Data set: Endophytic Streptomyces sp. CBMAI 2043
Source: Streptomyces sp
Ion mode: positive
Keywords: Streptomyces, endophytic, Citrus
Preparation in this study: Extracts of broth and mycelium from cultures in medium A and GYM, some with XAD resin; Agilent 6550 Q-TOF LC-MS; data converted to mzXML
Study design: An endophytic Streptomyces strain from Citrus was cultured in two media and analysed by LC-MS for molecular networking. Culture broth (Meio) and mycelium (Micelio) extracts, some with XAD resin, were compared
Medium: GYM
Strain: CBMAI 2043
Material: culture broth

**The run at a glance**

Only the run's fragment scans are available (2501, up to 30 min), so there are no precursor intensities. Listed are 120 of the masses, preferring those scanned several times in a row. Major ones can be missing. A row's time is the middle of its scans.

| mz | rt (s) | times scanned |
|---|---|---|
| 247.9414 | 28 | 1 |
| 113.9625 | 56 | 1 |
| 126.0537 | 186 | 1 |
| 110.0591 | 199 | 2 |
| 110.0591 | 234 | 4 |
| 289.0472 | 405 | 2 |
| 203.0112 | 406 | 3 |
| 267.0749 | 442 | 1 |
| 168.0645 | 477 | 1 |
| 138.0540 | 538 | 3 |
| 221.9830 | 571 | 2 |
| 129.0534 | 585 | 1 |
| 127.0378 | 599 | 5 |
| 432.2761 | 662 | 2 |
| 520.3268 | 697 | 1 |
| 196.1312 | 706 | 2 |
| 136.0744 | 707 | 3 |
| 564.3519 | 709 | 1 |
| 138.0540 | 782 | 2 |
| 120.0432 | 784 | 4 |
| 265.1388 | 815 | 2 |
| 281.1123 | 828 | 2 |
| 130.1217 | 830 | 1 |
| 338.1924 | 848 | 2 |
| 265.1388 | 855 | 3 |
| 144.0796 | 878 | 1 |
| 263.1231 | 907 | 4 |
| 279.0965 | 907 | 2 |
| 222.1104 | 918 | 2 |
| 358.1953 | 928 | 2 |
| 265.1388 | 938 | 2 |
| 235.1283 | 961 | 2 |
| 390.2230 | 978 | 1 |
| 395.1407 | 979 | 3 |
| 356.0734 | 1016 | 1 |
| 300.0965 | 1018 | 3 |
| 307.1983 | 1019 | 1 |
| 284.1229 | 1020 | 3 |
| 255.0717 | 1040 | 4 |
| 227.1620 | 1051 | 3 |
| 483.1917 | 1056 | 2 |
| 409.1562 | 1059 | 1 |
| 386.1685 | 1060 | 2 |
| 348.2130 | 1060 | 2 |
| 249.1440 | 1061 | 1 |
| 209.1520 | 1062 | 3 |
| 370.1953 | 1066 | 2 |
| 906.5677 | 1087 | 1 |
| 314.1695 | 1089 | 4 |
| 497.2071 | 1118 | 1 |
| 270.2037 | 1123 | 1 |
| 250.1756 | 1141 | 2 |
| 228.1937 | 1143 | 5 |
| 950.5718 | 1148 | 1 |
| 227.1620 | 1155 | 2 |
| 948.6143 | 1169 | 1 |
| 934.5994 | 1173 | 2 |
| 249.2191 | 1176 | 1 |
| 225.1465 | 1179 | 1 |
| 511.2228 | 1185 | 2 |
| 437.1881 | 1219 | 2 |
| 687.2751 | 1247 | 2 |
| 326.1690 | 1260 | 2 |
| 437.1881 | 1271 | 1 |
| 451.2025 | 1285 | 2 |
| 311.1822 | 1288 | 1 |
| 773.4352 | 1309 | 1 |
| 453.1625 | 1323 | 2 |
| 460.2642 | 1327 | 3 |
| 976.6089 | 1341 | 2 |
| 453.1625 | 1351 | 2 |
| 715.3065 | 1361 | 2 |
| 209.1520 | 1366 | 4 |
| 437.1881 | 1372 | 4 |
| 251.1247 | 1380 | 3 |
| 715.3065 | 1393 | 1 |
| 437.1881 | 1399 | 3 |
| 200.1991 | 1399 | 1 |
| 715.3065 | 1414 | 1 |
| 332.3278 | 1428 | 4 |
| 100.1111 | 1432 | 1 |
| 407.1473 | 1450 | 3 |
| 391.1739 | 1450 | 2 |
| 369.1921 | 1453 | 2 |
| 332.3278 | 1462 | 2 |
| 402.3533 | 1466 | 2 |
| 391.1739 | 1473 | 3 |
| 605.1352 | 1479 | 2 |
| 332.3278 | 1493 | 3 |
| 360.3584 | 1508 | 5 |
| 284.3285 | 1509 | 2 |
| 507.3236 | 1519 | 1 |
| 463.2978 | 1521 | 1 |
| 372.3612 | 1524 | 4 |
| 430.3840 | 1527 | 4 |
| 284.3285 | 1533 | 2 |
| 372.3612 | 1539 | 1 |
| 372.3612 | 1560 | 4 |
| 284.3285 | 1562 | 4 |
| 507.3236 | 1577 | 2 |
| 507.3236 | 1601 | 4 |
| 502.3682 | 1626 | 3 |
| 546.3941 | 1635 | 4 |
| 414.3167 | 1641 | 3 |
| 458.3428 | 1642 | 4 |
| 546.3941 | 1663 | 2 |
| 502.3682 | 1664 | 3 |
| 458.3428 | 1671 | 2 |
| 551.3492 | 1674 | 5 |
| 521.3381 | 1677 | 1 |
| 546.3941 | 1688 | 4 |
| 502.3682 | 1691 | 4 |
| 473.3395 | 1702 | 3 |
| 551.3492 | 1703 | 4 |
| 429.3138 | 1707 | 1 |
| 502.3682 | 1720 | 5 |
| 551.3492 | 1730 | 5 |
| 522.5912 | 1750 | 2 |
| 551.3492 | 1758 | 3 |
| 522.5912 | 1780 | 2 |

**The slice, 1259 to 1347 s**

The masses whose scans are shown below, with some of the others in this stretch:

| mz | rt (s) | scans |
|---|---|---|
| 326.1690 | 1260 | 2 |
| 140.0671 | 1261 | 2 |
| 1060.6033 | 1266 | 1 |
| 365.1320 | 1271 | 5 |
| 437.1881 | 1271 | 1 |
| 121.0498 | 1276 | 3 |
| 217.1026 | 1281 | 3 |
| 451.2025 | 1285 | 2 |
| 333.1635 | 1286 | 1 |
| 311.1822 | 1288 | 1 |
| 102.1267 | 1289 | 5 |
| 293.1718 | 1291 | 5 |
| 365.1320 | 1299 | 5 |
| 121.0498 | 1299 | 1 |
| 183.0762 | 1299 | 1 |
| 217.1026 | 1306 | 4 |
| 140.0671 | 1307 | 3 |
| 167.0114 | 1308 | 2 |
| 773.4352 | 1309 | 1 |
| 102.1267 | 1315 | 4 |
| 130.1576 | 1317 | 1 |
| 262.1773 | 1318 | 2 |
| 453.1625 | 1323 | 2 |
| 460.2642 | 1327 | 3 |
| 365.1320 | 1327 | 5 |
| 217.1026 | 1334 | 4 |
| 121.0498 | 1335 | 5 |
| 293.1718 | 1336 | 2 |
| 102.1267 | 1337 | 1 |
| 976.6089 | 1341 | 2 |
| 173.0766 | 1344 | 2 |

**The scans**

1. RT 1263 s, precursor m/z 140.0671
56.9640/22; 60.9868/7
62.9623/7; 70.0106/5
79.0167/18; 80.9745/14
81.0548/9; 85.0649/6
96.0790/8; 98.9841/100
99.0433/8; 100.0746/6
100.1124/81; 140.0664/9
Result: Low-mass fragments fit 85.0649 C5H9O+.

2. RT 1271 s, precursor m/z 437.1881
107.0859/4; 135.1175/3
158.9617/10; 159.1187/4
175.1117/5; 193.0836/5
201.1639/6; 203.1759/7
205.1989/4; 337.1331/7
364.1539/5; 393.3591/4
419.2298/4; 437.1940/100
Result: Low-mass fragments fit 135.1175 C10H15+, 107.0859 C8H11+.

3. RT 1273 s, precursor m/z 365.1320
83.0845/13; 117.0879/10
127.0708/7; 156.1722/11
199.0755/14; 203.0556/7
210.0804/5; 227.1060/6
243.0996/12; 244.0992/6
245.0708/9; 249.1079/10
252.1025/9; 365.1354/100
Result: No confident match or formula.

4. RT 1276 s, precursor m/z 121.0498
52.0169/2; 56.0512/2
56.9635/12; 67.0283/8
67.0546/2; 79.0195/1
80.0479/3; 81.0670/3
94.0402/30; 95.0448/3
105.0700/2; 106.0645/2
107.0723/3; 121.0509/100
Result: [M+H]+ of C5H4N4, probably Purine, c1ncc2nc[nH]c2n1. A better scan would help confirm this.
Candidates for C5H4N4 [M+H]+, with the chance of each:
  Purine, c1ncc2nc[nH]c2n1 0.80
  something else 0.20
Peak formulas, by exact mass:
  67.0283 = C3H3N2+ loss of C2H2N2
  94.0402 = C4H4N3+ loss of HCN
  121.0509 = C5H5N4+ precursor

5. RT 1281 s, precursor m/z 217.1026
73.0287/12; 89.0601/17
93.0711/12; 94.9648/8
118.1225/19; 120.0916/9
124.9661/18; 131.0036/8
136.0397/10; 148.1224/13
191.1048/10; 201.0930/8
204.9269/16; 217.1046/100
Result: Low-mass fragments fit 89.0601 C4H9O2+, 73.0287 C3H5O2+.

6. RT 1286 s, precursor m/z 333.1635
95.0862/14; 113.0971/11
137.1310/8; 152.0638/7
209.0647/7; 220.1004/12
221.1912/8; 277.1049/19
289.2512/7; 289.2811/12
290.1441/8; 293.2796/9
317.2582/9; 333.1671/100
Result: Ion formula probably C17H26NaO5+. A better scan would help confirm this.

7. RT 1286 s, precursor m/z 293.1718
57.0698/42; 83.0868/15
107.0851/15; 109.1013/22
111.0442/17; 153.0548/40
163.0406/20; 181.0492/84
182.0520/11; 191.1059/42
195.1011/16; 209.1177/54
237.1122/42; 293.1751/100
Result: Ion formula C17H25O4+; adduct and structure open. A better scan would help confirm this.
Peak formulas, by exact mass:
  57.0698 = C4H9+
  107.0851 = C8H11+ loss of C9H14O4
  109.1013 = C8H13+ loss of C9H12O4
  111.0442 = C6H7O2+ loss of C11H18O2
  153.0548 = C8H9O3+ loss of C9H16O
  181.0492 = C9H9O4+ loss of C8H16
  191.1059 = C12H15O2+ loss of C5H10O2
  195.1011 = C11H15O3+ loss of C6H10O
  209.1177 = C12H17O3+ loss of C5H8O
  237.1122 = C13H17O4+ loss of C4H8
  293.1751 = C17H25O4+ precursor

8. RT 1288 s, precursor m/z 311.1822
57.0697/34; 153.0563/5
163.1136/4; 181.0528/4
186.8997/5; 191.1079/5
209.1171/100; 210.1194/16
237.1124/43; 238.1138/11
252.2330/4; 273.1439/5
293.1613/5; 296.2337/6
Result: Likely formula C17H26O5 ([M+H]+, ion C17H27O5+). A better scan would help confirm this.
Peak formulas, by exact mass:
  57.0697 = C4H9+
  209.1171 = C12H17O3+ loss of C5H10O2
  237.1124 = C13H17O4+ loss of C4H10O

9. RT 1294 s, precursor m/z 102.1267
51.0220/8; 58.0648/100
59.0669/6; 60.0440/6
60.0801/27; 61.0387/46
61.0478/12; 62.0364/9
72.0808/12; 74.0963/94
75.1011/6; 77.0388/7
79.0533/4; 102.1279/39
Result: [M+H]+ of C6H15N, probably Triethylamine, CCN(CC)CC. Class: Organonitrogen compounds. A better scan would help confirm this.
Candidates for C6H15N [M+H]+, with the chance of each:
  Triethylamine, CCN(CC)CC 0.74
  something else 0.26
Peak formulas, by exact mass:
  58.0648 = C3H8N+ loss of C3H8
  60.0801 = C3H10N+ loss of C3H6
  72.0808 = C4H10N+ loss of C2H6
  74.0963 = C4H12N+ loss of C2H4
  102.1279 = C6H16N+ precursor

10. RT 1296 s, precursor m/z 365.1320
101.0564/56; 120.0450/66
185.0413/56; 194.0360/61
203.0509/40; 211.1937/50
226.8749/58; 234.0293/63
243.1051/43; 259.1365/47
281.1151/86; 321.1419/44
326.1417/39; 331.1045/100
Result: Ion formula probably C20H22NaO5+. A better scan would help confirm this.

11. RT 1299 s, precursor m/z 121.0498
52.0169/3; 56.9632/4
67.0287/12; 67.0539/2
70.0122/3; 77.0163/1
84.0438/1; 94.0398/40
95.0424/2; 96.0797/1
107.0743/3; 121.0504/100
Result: Tentatively Purine, c1ncc2nc[nH]c2n1 (C5H4N4, [M+H]+).
Candidates for C5H4N4 [M+H]+, with the chance of each:
  Purine, c1ncc2nc[nH]c2n1 0.70
  2,4,7,8-tetrazabicyclo[4.2.1]nona-1(8),2,4,6(9)-tetraene, C1=NC=Nc2cc1[nH]n2 0.03
  something else 0.27
Peak formulas, by exact mass:
  67.0287 = C3H3N2+ loss of C2H2N2
  94.0398 = C4H4N3+ loss of HCN
  121.0504 = C5H5N4+ precursor

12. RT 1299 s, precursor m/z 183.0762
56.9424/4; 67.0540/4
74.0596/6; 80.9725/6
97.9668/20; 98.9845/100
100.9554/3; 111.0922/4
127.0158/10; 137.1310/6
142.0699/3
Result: Tentatively Triethyl phosphate, CCOP(=O)(OCC)OCC or a related isomer (C6H15O4P, [M+H]+).
Candidates for C6H15O4P [M+H]+, with the chance of each:
  Triethyl phosphate, CCOP(=O)(OCC)OCC 0.39
  something else 0.61
Peak formulas, by exact mass:
  67.0540 = C5H7+
  98.9845 = H4O4P+ loss of C6H12
  127.0158 = C2H8O4P+ loss of C4H8

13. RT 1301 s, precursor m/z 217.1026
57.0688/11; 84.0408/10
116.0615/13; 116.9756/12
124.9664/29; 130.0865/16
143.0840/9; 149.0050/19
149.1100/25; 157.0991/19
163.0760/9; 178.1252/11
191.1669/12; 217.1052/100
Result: Low-mass fragments fit 130.0865 C6H12NO2+.

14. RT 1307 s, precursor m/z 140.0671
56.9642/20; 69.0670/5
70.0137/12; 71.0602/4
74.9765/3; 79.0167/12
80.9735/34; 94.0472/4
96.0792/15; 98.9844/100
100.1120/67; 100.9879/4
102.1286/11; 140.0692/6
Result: Precursor loses CO2 to 96.0792.

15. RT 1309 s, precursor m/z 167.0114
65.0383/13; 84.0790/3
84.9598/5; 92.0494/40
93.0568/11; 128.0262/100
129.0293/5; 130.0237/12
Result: Low-mass fragments fit 92.0494 C6H6N+.

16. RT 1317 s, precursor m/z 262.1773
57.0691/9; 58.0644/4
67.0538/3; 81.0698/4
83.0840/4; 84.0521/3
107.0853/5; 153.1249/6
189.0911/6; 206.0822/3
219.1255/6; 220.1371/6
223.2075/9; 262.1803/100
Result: Ion formula probably C16H24NO2+.

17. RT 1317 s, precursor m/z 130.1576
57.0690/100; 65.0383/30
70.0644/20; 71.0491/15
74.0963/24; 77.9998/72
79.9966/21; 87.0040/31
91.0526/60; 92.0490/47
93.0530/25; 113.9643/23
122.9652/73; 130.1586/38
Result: Ion formula probably C8H20N+. A better scan would help confirm this. Much of the strong signal is not assigned to this ion.

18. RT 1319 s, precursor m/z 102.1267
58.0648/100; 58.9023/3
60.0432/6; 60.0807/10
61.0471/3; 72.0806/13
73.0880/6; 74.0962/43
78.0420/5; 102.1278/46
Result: Tentatively Triethylamine, CCN(CC)CC (C6H15N, [M+H]+).
Candidates for C6H15N [M+H]+, with the chance of each:
  Triethylamine, CCN(CC)CC 0.63
  something else 0.37
Peak formulas, by exact mass:
  58.0648 = C3H8N+ loss of C3H8
  60.0807 = C3H10N+ loss of C3H6
  72.0806 = C4H10N+ loss of C2H6
  74.0962 = C4H12N+ loss of C2H4
  102.1278 = C6H16N+ precursor

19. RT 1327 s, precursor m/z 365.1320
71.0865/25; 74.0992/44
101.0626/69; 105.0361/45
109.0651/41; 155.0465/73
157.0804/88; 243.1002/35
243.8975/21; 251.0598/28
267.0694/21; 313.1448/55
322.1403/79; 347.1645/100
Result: Ion formula probably C20H22NaO5+. A better scan would help confirm this.

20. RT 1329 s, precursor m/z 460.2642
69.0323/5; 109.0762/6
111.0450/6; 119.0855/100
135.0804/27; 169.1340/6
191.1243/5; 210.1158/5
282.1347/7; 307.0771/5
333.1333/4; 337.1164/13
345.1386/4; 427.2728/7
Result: Ion formula probably C26H38NO6+. A better scan would help confirm this.
Peak formulas, by exact mass:
  111.0450 = C6H7O2+
  119.0855 = C9H11+
  135.0804 = C9H11O+
  282.1347 = C14H20NO5+ loss of C12H18O

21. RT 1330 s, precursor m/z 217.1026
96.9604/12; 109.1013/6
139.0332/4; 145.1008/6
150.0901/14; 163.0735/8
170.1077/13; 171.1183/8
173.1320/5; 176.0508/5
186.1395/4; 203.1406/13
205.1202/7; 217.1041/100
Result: Precursor loses 3 H2O to 163.0735. Low-mass fragments fit 145.1008 C11H13+, 109.1013 C8H13+.

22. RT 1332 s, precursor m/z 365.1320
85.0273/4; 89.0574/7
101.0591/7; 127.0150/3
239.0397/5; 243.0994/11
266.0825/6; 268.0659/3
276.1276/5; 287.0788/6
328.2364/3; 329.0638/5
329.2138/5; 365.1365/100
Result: Ion formula probably C20H22NaO5+.

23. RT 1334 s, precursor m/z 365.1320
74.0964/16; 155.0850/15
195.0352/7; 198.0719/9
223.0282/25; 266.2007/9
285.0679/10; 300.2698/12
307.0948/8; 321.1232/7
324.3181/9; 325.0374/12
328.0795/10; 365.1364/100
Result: Ion formula probably C20H22NaO5+. A better scan would help confirm this.

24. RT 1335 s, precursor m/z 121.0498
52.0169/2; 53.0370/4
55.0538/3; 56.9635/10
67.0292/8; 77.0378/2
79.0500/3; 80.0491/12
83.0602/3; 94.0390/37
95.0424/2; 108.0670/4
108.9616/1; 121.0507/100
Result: [M+H]+ of C5H4N4, probably Purine, c1ncc2nc[nH]c2n1. A better scan would help confirm this.
Candidates for C5H4N4 [M+H]+, with the chance of each:
  Purine, c1ncc2nc[nH]c2n1 0.80
  something else 0.20
Peak formulas, by exact mass:
  67.0292 = C3H3N2+ loss of C2H2N2
  94.0390 = C4H4N3+ loss of HCN
  121.0507 = C5H5N4+ precursor

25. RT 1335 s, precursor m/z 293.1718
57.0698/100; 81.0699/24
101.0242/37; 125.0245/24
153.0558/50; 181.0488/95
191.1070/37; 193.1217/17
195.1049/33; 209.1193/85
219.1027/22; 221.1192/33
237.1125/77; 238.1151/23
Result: Precursor loses C4H8 to 237.1125. Low-mass fragments fit 81.0699 C6H9+, 57.0698 C4H9+.

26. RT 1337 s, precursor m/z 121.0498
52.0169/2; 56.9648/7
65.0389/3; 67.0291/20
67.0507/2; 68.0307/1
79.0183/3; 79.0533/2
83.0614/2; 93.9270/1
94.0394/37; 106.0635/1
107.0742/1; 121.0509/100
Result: Tentatively Purine, c1ncc2nc[nH]c2n1 (C5H4N4, [M+H]+).
Candidates for C5H4N4 [M+H]+, with the chance of each:
  Purine, c1ncc2nc[nH]c2n1 0.69
  2,4,7,8-tetrazabicyclo[4.2.1]nona-1(8),2,4,6(9)-tetraene, C1=NC=Nc2cc1[nH]n2 0.03
  something else 0.28
Peak formulas, by exact mass:
  67.0291 = C3H3N2+ loss of C2H2N2
  94.0394 = C4H4N3+ loss of HCN
  121.0509 = C5H5N4+ precursor

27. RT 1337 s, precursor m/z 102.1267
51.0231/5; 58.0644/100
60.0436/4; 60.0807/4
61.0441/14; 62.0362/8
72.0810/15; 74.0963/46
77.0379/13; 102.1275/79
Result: Tentatively Triethylamine, CCN(CC)CC (C6H15N, [M+H]+).
Candidates for C6H15N [M+H]+, with the chance of each:
  Triethylamine, CCN(CC)CC 0.63
  something else 0.37
Peak formulas, by exact mass:
  58.0644 = C3H8N+ loss of C3H8
  60.0807 = C3H10N+ loss of C3H6
  72.0810 = C4H10N+ loss of C2H6
  74.0963 = C4H12N+ loss of C2H4
  102.1275 = C6H16N+ precursor

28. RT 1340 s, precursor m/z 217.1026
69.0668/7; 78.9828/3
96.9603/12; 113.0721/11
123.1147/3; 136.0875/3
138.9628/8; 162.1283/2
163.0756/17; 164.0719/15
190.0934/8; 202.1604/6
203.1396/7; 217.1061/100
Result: Precursor loses HCN to 190.0934.

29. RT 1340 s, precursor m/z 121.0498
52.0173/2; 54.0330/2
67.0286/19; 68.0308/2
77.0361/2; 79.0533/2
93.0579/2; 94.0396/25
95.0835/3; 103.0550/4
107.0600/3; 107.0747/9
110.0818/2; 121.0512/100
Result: Tentatively Purine, c1ncc2nc[nH]c2n1 (C5H4N4, [M+H]+). A better scan would help confirm this.
Candidates for C5H4N4 [M+H]+, with the chance of each:
  Purine, c1ncc2nc[nH]c2n1 0.66
  2,4,7,8-tetrazabicyclo[4.2.1]nona-1(8),2,4,6(9)-tetraene, C1=NC=Nc2cc1[nH]n2 0.03
  something else 0.31
Peak formulas, by exact mass:
  52.0173 = C3H2N+ loss of C2H3N3
  54.0330 = C3H4N+ loss of C2HN3
  67.0286 = C3H3N2+ loss of C2H2N2
  94.0396 = C4H4N3+ loss of HCN
  121.0512 = C5H5N4+ precursor

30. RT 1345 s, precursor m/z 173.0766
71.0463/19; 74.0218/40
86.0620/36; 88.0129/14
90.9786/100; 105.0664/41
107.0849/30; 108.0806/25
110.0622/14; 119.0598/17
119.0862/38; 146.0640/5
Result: Not annotated.

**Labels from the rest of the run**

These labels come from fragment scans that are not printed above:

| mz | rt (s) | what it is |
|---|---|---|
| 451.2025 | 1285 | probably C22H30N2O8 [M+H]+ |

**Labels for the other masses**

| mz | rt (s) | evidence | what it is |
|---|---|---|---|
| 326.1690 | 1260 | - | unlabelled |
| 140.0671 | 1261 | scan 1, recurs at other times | unlabelled (perhaps background, or a peak's tail) |
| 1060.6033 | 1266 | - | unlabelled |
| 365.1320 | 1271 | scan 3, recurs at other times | unlabelled (perhaps background, or a peak's tail) |
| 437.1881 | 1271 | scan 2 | unlabelled |
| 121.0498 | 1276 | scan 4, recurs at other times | likely Purine, C5H4N4 [M+H]+ (perhaps background, or a peak's tail) |
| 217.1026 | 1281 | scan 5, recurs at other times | unlabelled (perhaps background, or a peak's tail) |
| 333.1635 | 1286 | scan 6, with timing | probably [M+Na]+ of the molecule that gives 311.1822 (C17H26O5) |
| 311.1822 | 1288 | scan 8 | probably C17H26O5 [M+H]+ |
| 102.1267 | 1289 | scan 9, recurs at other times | likely Triethylamine, C6H15N [M+H]+, usually a lab contaminant (perhaps background, or a peak's tail) |
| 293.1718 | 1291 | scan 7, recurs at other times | probably C17H25O4+ (perhaps background, or a peak's tail) |
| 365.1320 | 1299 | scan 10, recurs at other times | tentatively C20H22NaO5+ (perhaps background, or a peak's tail) |
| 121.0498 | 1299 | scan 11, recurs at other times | tentatively Purine, C5H4N4 [M+H]+ (perhaps background, or a peak's tail) |
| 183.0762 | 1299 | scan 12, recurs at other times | tentatively Triethyl phosphate or an isomer, C6H15O4P [M+H]+, usually a lab contaminant (perhaps background, or a peak's tail) |
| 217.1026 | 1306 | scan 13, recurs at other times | unlabelled (perhaps background, or a peak's tail) |
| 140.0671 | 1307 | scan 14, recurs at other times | unlabelled (perhaps background, or a peak's tail) |
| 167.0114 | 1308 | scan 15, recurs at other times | unlabelled (perhaps background, or a peak's tail) |
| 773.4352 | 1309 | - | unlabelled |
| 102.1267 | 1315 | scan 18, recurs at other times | tentatively Triethylamine, C6H15N [M+H]+, usually a lab contaminant (perhaps background, or a peak's tail) |
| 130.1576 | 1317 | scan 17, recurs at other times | tentatively C8H20N+ (the spectrum may be mixed) (perhaps background, or a peak's tail) |
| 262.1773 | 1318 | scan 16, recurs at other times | tentatively C16H24NO2+ (perhaps background, or a peak's tail) |
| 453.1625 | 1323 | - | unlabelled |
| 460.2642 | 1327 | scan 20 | tentatively C26H38NO6+ |
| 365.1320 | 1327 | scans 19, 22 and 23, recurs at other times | tentatively C20H22NaO5+ (perhaps background, or a peak's tail) |
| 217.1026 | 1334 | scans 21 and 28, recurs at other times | unlabelled (perhaps background, or a peak's tail) |
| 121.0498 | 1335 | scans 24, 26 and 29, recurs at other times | likely Purine, C5H4N4 [M+H]+ (perhaps background, or a peak's tail) |
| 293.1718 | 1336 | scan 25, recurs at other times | unlabelled (perhaps background, or a peak's tail) |
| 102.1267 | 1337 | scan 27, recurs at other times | tentatively Triethylamine, C6H15N [M+H]+, usually a lab contaminant (perhaps background, or a peak's tail) |
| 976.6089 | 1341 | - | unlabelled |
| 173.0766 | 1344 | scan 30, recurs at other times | unlabelled (perhaps background, or a peak's tail) |

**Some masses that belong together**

- At 1288 s, 2 masses probably come from one molecule, C17H26O5: 311.1822 [M+H]+ and 333.1635 [M+Na]+.